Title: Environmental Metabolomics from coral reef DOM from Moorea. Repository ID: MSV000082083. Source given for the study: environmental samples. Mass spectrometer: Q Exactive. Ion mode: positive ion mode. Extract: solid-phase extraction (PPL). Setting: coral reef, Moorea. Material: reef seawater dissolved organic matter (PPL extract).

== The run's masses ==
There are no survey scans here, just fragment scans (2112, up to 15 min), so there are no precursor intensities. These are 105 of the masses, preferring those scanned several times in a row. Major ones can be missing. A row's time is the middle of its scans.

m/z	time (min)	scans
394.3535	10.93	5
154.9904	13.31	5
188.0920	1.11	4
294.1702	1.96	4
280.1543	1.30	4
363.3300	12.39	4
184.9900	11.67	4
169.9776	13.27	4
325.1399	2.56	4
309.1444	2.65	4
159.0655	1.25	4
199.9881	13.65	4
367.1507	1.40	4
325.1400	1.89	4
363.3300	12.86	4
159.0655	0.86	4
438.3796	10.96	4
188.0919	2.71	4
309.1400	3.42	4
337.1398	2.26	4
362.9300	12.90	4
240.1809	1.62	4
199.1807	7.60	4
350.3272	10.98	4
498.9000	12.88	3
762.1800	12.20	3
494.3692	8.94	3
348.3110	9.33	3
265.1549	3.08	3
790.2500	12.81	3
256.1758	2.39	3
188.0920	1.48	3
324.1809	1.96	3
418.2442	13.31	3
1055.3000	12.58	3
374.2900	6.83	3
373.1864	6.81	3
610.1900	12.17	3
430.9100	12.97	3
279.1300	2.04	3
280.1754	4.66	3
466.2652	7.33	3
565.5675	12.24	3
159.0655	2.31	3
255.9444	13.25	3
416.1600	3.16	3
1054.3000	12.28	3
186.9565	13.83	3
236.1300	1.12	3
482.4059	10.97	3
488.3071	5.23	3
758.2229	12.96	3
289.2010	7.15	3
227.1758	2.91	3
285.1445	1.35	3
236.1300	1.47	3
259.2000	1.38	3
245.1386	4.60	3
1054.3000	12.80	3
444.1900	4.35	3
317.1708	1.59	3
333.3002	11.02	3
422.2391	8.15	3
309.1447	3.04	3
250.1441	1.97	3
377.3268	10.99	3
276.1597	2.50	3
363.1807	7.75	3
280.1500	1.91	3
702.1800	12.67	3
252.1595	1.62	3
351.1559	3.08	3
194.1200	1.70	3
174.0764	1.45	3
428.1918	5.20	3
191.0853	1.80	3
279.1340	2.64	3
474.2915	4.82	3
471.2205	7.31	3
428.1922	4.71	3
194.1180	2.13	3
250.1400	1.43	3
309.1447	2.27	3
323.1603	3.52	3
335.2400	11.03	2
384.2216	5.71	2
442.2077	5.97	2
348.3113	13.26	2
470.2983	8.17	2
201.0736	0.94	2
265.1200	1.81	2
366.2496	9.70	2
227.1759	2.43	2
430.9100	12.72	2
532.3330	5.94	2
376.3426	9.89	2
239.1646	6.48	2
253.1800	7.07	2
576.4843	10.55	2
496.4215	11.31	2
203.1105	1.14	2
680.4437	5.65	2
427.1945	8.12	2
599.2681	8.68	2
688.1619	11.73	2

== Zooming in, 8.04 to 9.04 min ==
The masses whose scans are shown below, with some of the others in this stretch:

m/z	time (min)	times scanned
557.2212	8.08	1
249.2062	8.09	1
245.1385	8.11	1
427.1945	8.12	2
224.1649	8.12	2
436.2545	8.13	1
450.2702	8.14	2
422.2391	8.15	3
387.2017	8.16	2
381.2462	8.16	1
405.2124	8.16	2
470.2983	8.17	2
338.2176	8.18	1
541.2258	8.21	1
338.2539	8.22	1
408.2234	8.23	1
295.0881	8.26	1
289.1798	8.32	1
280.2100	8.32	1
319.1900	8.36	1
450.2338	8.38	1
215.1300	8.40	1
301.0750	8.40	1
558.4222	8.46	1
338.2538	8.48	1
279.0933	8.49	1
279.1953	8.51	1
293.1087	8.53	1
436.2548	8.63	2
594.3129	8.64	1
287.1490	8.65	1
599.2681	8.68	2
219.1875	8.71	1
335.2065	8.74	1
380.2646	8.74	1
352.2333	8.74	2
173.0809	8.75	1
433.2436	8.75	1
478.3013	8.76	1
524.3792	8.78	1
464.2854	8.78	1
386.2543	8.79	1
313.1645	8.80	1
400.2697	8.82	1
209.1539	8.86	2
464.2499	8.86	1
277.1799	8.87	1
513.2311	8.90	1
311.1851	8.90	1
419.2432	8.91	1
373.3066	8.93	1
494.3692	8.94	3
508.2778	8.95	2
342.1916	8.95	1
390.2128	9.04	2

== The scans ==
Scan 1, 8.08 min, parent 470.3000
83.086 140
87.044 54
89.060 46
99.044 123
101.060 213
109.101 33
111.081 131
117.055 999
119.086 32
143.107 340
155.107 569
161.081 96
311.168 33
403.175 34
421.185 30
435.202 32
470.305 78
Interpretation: Small ions: 161.081 C7H13O4+, 155.107 C9H15O2+, 143.107 C8H15O2+, 117.055 C5H9O3+, 111.081 C7H11O+, 101.060 C5H9O2+, 99.044 C5H7O2+, 87.044 C4H7O2+, 83.086 C6H11+.

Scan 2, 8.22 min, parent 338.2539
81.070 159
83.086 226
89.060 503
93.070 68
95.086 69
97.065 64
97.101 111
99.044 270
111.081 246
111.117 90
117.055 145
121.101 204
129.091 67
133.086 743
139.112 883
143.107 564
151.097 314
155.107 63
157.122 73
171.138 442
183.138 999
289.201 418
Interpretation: C16H36NO6+; most likely C16H32O6 as [M+NH4]+. No structure assigned. Likely class: Fatty Acyls.
Assigned peaks: 81.070: C6H9+; 83.086: C6H11+; 89.060: C4H9O2+; 93.070: C7H9+; 95.086: C7H11+; 97.065: C6H9O+; 97.101: C7H13+; 99.044: C5H7O2+; 111.081: C7H11O+; 111.117: C8H15+; 117.055: C5H9O3+; 121.101: C9H13+; 129.091: C7H13O2+; 133.086: C6H13O3+; 139.112: C9H15O+; 143.107: C8H15O2+; 151.097: C6H15O4+; 155.107: C9H15O2+; 157.122: C9H17O2+; 171.138: C10H19O2+; 183.138: C11H19O2+; 289.201: C15H29O5+

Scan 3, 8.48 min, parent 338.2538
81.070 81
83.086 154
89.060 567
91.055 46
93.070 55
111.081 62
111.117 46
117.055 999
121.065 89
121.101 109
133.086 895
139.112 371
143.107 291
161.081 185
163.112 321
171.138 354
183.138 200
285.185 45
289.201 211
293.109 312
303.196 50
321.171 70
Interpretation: C16H36NO6+; most likely C16H32O6 as [M+NH4]+. No structure assigned. This scan alone may not settle the call.
Assigned peaks: 81.070: C6H9+; 83.086: C6H11+; 89.060: C4H9O2+; 91.055: C7H7+; 93.070: C7H9+; 111.081: C7H11O+; 111.117: C8H15+; 117.055: C5H9O3+; 121.065: C8H9O+; 121.101: C9H13+; 133.086: C6H13O3+; 139.112: C9H15O+; 143.107: C8H15O2+; 161.081: C7H13O4+; 163.112: C11H15O+; 171.138: C10H19O2+; 183.138: C11H19O2+; 289.201: C15H29O5+

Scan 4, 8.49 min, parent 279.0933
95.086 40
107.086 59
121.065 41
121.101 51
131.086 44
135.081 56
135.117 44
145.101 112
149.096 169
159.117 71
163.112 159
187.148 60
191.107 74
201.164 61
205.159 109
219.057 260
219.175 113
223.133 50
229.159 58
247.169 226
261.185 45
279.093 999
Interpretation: The ion is C18H16OP+.

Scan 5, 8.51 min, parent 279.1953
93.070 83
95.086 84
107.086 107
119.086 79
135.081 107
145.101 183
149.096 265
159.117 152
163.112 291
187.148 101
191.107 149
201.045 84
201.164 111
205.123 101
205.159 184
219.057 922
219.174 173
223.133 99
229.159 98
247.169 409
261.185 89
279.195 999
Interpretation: The ion is C17H27O3+.
Assigned peaks: 93.070: C7H9+; 95.086: C7H11+; 107.086: C8H11+; 119.086: C9H11+; 135.081: C9H11O+; 145.101: C11H13+; 149.096: C10H13O+; 159.117: C12H15+; 163.112: C11H15O+; 187.148: C14H19+ loss of C3H8O3; 191.107: C12H15O2+ loss of C5H12O; 201.164: C15H21+ loss of C2H6O3; 205.123: C13H17O2+ loss of C4H10O; 205.159: C14H21O+ loss of C3H6O2; 219.174: C15H23O+ loss of C2H4O2; 223.133: C13H19O3+ loss of C4H8; 229.159: C16H21O+; 247.169: C16H23O2+ loss of CH4O; 261.185: C17H25O2+ loss of H2O; 279.195: C17H27O3+ precursor

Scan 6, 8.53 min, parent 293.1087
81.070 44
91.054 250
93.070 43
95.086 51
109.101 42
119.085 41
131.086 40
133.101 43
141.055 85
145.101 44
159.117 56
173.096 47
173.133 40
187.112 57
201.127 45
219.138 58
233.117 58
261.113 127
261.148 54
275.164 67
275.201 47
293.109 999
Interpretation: Tentative composition C19H18OP+. This scan alone may not settle the call.

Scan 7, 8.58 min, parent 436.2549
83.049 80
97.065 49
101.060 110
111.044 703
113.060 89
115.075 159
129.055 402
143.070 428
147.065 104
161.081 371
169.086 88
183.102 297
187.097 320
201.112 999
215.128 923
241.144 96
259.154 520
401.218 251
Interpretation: [M+NH4]+ of C20H34O9; probably (AA-BD)2 linear, O=C(O)CCCCC(=O)OCCCCOC(=O)CCCCC(=O)OCCCCO or a near isomer.
Assigned peaks: 83.049: C5H7O+; 97.065: C6H9O+; 101.060: C5H9O2+; 111.044: C6H7O2+; 113.060: C6H9O2+; 115.075: C6H11O2+; 129.055: C6H9O3+; 143.070: C7H11O3+; 147.065: C6H11O4+; 161.081: C7H13O4+; 169.086: C9H13O3+; 183.102: C10H15O3+; 187.097: C9H15O4+; 201.112: C10H17O4+; 215.128: C11H19O4+; 241.144: C13H21O4+; 259.154: C13H23O5+; 401.218: C20H33O8+ loss of H2O + NH3

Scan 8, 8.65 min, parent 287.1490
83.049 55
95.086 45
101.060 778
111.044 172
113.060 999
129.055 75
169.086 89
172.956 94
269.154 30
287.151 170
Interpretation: Tentative composition C14H23O6+.
Assigned peaks: 83.049: C5H7O+; 95.086: C7H11+; 101.060: C5H9O2+; 111.044: C6H7O2+; 113.060: C6H9O2+; 129.055: C6H9O3+; 169.086: C9H13O3+; 287.151: C14H23O6+ precursor

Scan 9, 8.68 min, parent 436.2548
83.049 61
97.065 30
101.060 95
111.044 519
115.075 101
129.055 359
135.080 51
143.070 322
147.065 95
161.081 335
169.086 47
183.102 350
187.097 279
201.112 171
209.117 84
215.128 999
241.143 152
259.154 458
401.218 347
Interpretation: [M+NH4]+ of C20H34O9; probably (AA-BD)2 linear, O=C(O)CCCCC(=O)OCCCCOC(=O)CCCCC(=O)OCCCCO or a near isomer.
Assigned peaks: 83.049: C5H7O+; 101.060: C5H9O2+; 111.044: C6H7O2+; 115.075: C6H11O2+; 129.055: C6H9O3+; 135.080: C9H11O+; 143.070: C7H11O3+; 147.065: C6H11O4+; 161.081: C7H13O4+; 169.086: C9H13O3+; 183.102: C10H15O3+; 187.097: C9H15O4+; 201.112: C10H17O4+; 209.117: C12H17O3+; 215.128: C11H19O4+; 241.143: C13H21O4+; 259.154: C13H23O5+; 401.218: C20H33O8+ loss of H2O + NH3

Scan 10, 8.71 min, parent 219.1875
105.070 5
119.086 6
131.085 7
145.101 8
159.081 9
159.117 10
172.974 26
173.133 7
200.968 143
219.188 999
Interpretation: Small ions: 159.117 C12H15+.

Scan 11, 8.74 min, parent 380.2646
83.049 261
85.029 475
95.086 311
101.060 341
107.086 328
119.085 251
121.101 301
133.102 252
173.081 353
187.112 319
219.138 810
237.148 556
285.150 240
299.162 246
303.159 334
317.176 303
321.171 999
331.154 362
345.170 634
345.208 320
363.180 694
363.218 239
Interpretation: Tentative composition C18H38NO7+.

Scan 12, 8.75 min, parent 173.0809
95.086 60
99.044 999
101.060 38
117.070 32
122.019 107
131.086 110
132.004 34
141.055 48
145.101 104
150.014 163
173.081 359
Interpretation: Tentative composition C8H13O4+.
Assigned peaks: 95.086: C7H11+ loss of CH2O4; 99.044: C5H7O2+ loss of C3H6O2; 141.055: C7H9O3+ loss of CH4O; 173.081: C8H13O4+ precursor

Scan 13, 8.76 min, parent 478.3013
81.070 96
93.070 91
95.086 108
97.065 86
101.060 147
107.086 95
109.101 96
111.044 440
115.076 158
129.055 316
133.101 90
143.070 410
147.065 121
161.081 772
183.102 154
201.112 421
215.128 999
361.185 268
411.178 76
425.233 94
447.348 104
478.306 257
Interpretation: C23H44NO9+; most likely C23H40O9 as [M+NH4]+. No structure assigned.
Assigned peaks: 81.070: C6H9+; 93.070: C7H9+; 95.086: C7H11+; 97.065: C6H9O+; 101.060: C5H9O2+; 107.086: C8H11+; 109.101: C8H13+; 111.044: C6H7O2+; 115.076: C6H11O2+; 129.055: C6H9O3+; 133.101: C10H13+; 143.070: C7H11O3+; 147.065: C6H11O4+; 161.081: C7H13O4+; 183.102: C10H15O3+; 201.112: C10H17O4+; 215.128: C11H19O4+; 361.185: C17H29O8+; 478.306: C23H44NO9+ precursor

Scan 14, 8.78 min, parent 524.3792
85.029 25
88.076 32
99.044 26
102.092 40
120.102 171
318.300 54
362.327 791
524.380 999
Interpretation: Mass differences fit C6H10O5 to 362.327. Small ions: 120.102 C5H14NO2+, 102.092 C5H12NO+. Ranked ion formulas (unconfirmed): C26H54NO9+, score 0.48.

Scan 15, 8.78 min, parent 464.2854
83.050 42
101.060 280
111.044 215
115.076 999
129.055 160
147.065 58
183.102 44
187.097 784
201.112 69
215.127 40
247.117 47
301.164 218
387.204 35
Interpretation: C22H42NO9+; most likely C22H38O9 as [M+NH4]+. No structure assigned. This scan alone may not settle the call.
Assigned peaks: 83.050: C5H7O+; 101.060: C5H9O2+; 111.044: C6H7O2+; 115.076: C6H11O2+; 129.055: C6H9O3+; 147.065: C6H11O4+; 183.102: C10H15O3+; 187.097: C9H15O4+; 201.112: C10H17O4+; 215.127: C11H19O4+; 247.117: C11H19O6+; 301.164: C15H25O6+

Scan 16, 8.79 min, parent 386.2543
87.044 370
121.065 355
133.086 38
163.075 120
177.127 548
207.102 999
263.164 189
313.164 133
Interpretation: Likely Cc1cc(CCC(=O)OCCOCCOCCO)cc(C(C)(C)C)c1O (C20H32O6, [M+NH4]+). Likely class: Benzene and substituted derivatives.
Assigned peaks: 87.044: C4H7O2+; 121.065: C8H9O+; 163.075: C10H11O2+; 177.127: C12H17O+ from *Cc1cc(C)c(O)c(C(C)(C)C)c1; 207.102: C12H15O3+
Candidates for C20H32O6 [M+NH4]+, with the chance of each: 0.80 Cc1cc(CCC(=O)OCCOCCOCCO)cc(C(C)(C)C)c1O; 0.20 none of these

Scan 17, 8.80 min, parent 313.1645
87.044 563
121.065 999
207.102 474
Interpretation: C16H25O6+; most likely C16H24O6 as [M+H]+. No structure assigned.
Assigned peaks: 87.044: C4H7O2+; 121.065: C8H9O+; 207.102: C12H15O3+
Candidates for C16H24O6 [M+H]+, with the chance of each: 0.16 COc1ccc(CCC(=O)OCCOCCOCCO)cc1 (in silico); 0.84 none of these

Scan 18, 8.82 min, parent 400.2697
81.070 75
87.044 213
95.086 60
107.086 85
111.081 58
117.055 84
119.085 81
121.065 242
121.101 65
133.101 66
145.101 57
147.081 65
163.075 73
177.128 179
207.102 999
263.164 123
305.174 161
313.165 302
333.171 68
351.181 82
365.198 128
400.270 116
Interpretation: Tentatively COCCOCCOCCOC(=O)CCc1cc(C)c(O)c(C(C)(C)C)c1 (C21H34O6, [M+NH4]+).
Assigned peaks: 81.070: C6H9+; 87.044: C4H7O2+; 95.086: C7H11+; 107.086: C8H11+; 111.081: C7H11O+; 117.055: C5H9O3+; 119.085: C9H11+; 121.065: C8H9O+; 121.101: C9H13+; 133.101: C10H13+; 145.101: C11H13+; 147.081: C10H11O+; 163.075: C10H11O2+; 177.128: C12H17O+; 207.102: C12H15O3+; 313.165: C16H25O6+ loss of C5H13N; 400.270: C21H38NO6+ precursor
Candidates for C21H34O6 [M+NH4]+, with the chance of each: 0.52 COCCOCCOCCOC(=O)CCc1cc(C)c(O)c(C(C)(C)C)c1; 0.48 none of these

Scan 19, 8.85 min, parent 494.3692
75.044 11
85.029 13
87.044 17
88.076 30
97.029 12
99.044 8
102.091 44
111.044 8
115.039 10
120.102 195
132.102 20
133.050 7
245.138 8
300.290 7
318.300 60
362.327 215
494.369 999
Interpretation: Mass differences fit C5H8O4 to 362.327. Ranked ion formulas (unconfirmed): C25H52NO8+, score 0.83. Under C25H52NO8+: fragments: 362.327 C20H44NO4+, 318.300 C18H40NO3+, 115.039 C5H7O3+, 97.029 C5H5O2+, 87.044 C4H7O2+, 85.029 C4H5O2+, 75.044 C3H7O2+.

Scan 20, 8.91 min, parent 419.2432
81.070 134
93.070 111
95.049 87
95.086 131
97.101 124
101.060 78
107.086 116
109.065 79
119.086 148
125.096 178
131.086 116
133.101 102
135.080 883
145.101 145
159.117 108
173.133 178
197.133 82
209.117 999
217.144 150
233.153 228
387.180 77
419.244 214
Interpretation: Tentatively CC(C)OCC(O)COc1ccc(C(C)(C)c2ccc(OCC(O)CO)cc2)cc1 or a related isomer (C24H34O6, [M+H]+). Likely class: Benzene and substituted derivatives.
Assigned peaks: 81.070: C6H9+; 93.070: C7H9+; 95.049: C6H7O+; 95.086: C7H11+; 97.101: C7H13+; 101.060: C5H9O2+; 107.086: C8H11+; 109.065: C7H9O+; 119.086: C9H11+; 125.096: C8H13O+; 131.086: C10H11+; 133.101: C10H13+; 135.080: C9H11O+; 145.101: C11H13+; 159.117: C12H15+; 173.133: C13H17+; 197.133: C15H17+; 209.117: C12H17O3+; 217.144: C11H21O4+; 233.153: C15H21O2+; 419.244: C24H35O6+ precursor

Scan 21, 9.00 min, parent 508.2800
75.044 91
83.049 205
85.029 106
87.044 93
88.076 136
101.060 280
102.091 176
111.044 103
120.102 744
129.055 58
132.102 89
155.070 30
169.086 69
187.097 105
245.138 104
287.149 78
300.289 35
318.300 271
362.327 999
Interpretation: Small ions: 132.102 C6H14NO2+, 129.055 C6H9O3+, 120.102 C5H14NO2+, 111.044 C6H7O2+, 102.091 C5H12NO+, 101.060 C5H9O2+, 88.076 C4H10NO+, 87.044 C4H7O2+, 85.029 C4H5O2+, 83.049 C5H7O+, 75.044 C3H7O2+.

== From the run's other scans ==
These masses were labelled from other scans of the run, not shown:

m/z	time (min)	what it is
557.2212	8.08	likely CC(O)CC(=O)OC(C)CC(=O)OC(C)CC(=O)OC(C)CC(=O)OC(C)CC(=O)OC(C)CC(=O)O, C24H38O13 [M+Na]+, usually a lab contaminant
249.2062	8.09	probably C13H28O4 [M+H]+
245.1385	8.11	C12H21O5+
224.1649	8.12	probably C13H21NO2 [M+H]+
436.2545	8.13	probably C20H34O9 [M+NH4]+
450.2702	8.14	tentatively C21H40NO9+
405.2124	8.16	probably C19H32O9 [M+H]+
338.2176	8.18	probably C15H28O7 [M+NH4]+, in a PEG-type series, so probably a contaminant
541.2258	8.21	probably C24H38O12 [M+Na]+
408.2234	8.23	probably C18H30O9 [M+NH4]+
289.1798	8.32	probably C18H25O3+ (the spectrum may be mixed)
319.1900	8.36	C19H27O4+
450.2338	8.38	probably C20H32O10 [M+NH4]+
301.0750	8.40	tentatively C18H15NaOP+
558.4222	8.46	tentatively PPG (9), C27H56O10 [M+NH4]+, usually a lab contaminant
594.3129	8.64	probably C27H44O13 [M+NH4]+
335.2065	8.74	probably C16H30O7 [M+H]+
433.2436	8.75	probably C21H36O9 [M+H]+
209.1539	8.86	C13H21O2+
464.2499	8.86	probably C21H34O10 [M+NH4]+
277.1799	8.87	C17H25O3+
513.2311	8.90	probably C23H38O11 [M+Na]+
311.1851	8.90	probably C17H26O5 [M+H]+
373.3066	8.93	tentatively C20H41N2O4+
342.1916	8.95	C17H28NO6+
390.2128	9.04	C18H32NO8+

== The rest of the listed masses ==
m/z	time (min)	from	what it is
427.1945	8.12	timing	probably [M+Na]+ of the molecule that gives 405.2124 (C19H32O9)
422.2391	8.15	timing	probably [M+NH4]+ of the molecule that gives 405.2124 (C19H32O9)
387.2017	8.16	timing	probably [M+H-H2O]+ of the molecule that gives 405.2124 (C19H32O9)
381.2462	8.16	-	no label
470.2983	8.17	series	likely a PEG-type polymer or detergent, in a series 44.026 Da apart in neutral mass
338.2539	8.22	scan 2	probably C16H32O6 [M+NH4]+
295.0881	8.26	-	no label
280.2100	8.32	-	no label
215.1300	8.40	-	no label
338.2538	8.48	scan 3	probably C16H32O6 [M+NH4]+
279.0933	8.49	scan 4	probably C18H16OP+
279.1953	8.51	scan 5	C17H27O3+
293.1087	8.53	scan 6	tentatively C19H18OP+
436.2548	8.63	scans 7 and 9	likely (AA-BD)2 linear or an isomer, C20H34O9 [M+NH4]+, usually a lab contaminant
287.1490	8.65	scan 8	tentatively C14H23O6+
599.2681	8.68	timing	probably [M+Na]+ of the molecule that gives 594.3129 (C27H44O13)
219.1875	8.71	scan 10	no label
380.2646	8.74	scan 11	tentatively C18H38NO7+
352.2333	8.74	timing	probably [M+NH4]+ of the molecule that gives 335.2065 (C16H30O7)
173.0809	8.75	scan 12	tentatively C8H13O4+
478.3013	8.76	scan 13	probably C23H40O9 [M+NH4]+
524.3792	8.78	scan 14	no label
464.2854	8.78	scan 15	probably C22H38O9 [M+NH4]+
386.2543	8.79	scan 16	likely Cc1cc(CCC(=O)OCCOCCOCCO)cc(C(C)(C)C)c1O, C20H32O6 [M+NH4]+, usually a lab contaminant
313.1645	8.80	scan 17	probably C16H24O6 [M+H]+
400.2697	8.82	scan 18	tentatively COCCOCCOCCOC(=O)CCc1cc(C)c(O)c(C(C)(C)C)c1, C21H34O6 [M+NH4]+, usually a lab contaminant
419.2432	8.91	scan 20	tentatively CC(C)OCC(O)COc1ccc(C(C)(C)c2ccc(OCC(O)CO)cc2)cc1 or an isomer, C24H34O6 [M+H]+, usually a lab contaminant
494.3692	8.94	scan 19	no label
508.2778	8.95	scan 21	no label

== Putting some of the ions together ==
- At 8.16 min, 4 masses probably come from one molecule, C19H32O9: 405.2124 [M+H]+, 427.1945 [M+Na]+, 422.2391 [M+NH4]+ and 387.2017 [M+H-H2O]+.
- At 8.64 min, 2 masses probably come from one molecule, C27H44O13: 594.3129 [M+NH4]+ and 599.2681 [M+Na]+.
- At 8.74 min, 2 masses probably come from one molecule, C16H30O7: 335.2065 [M+H]+ and 352.2333 [M+NH4]+.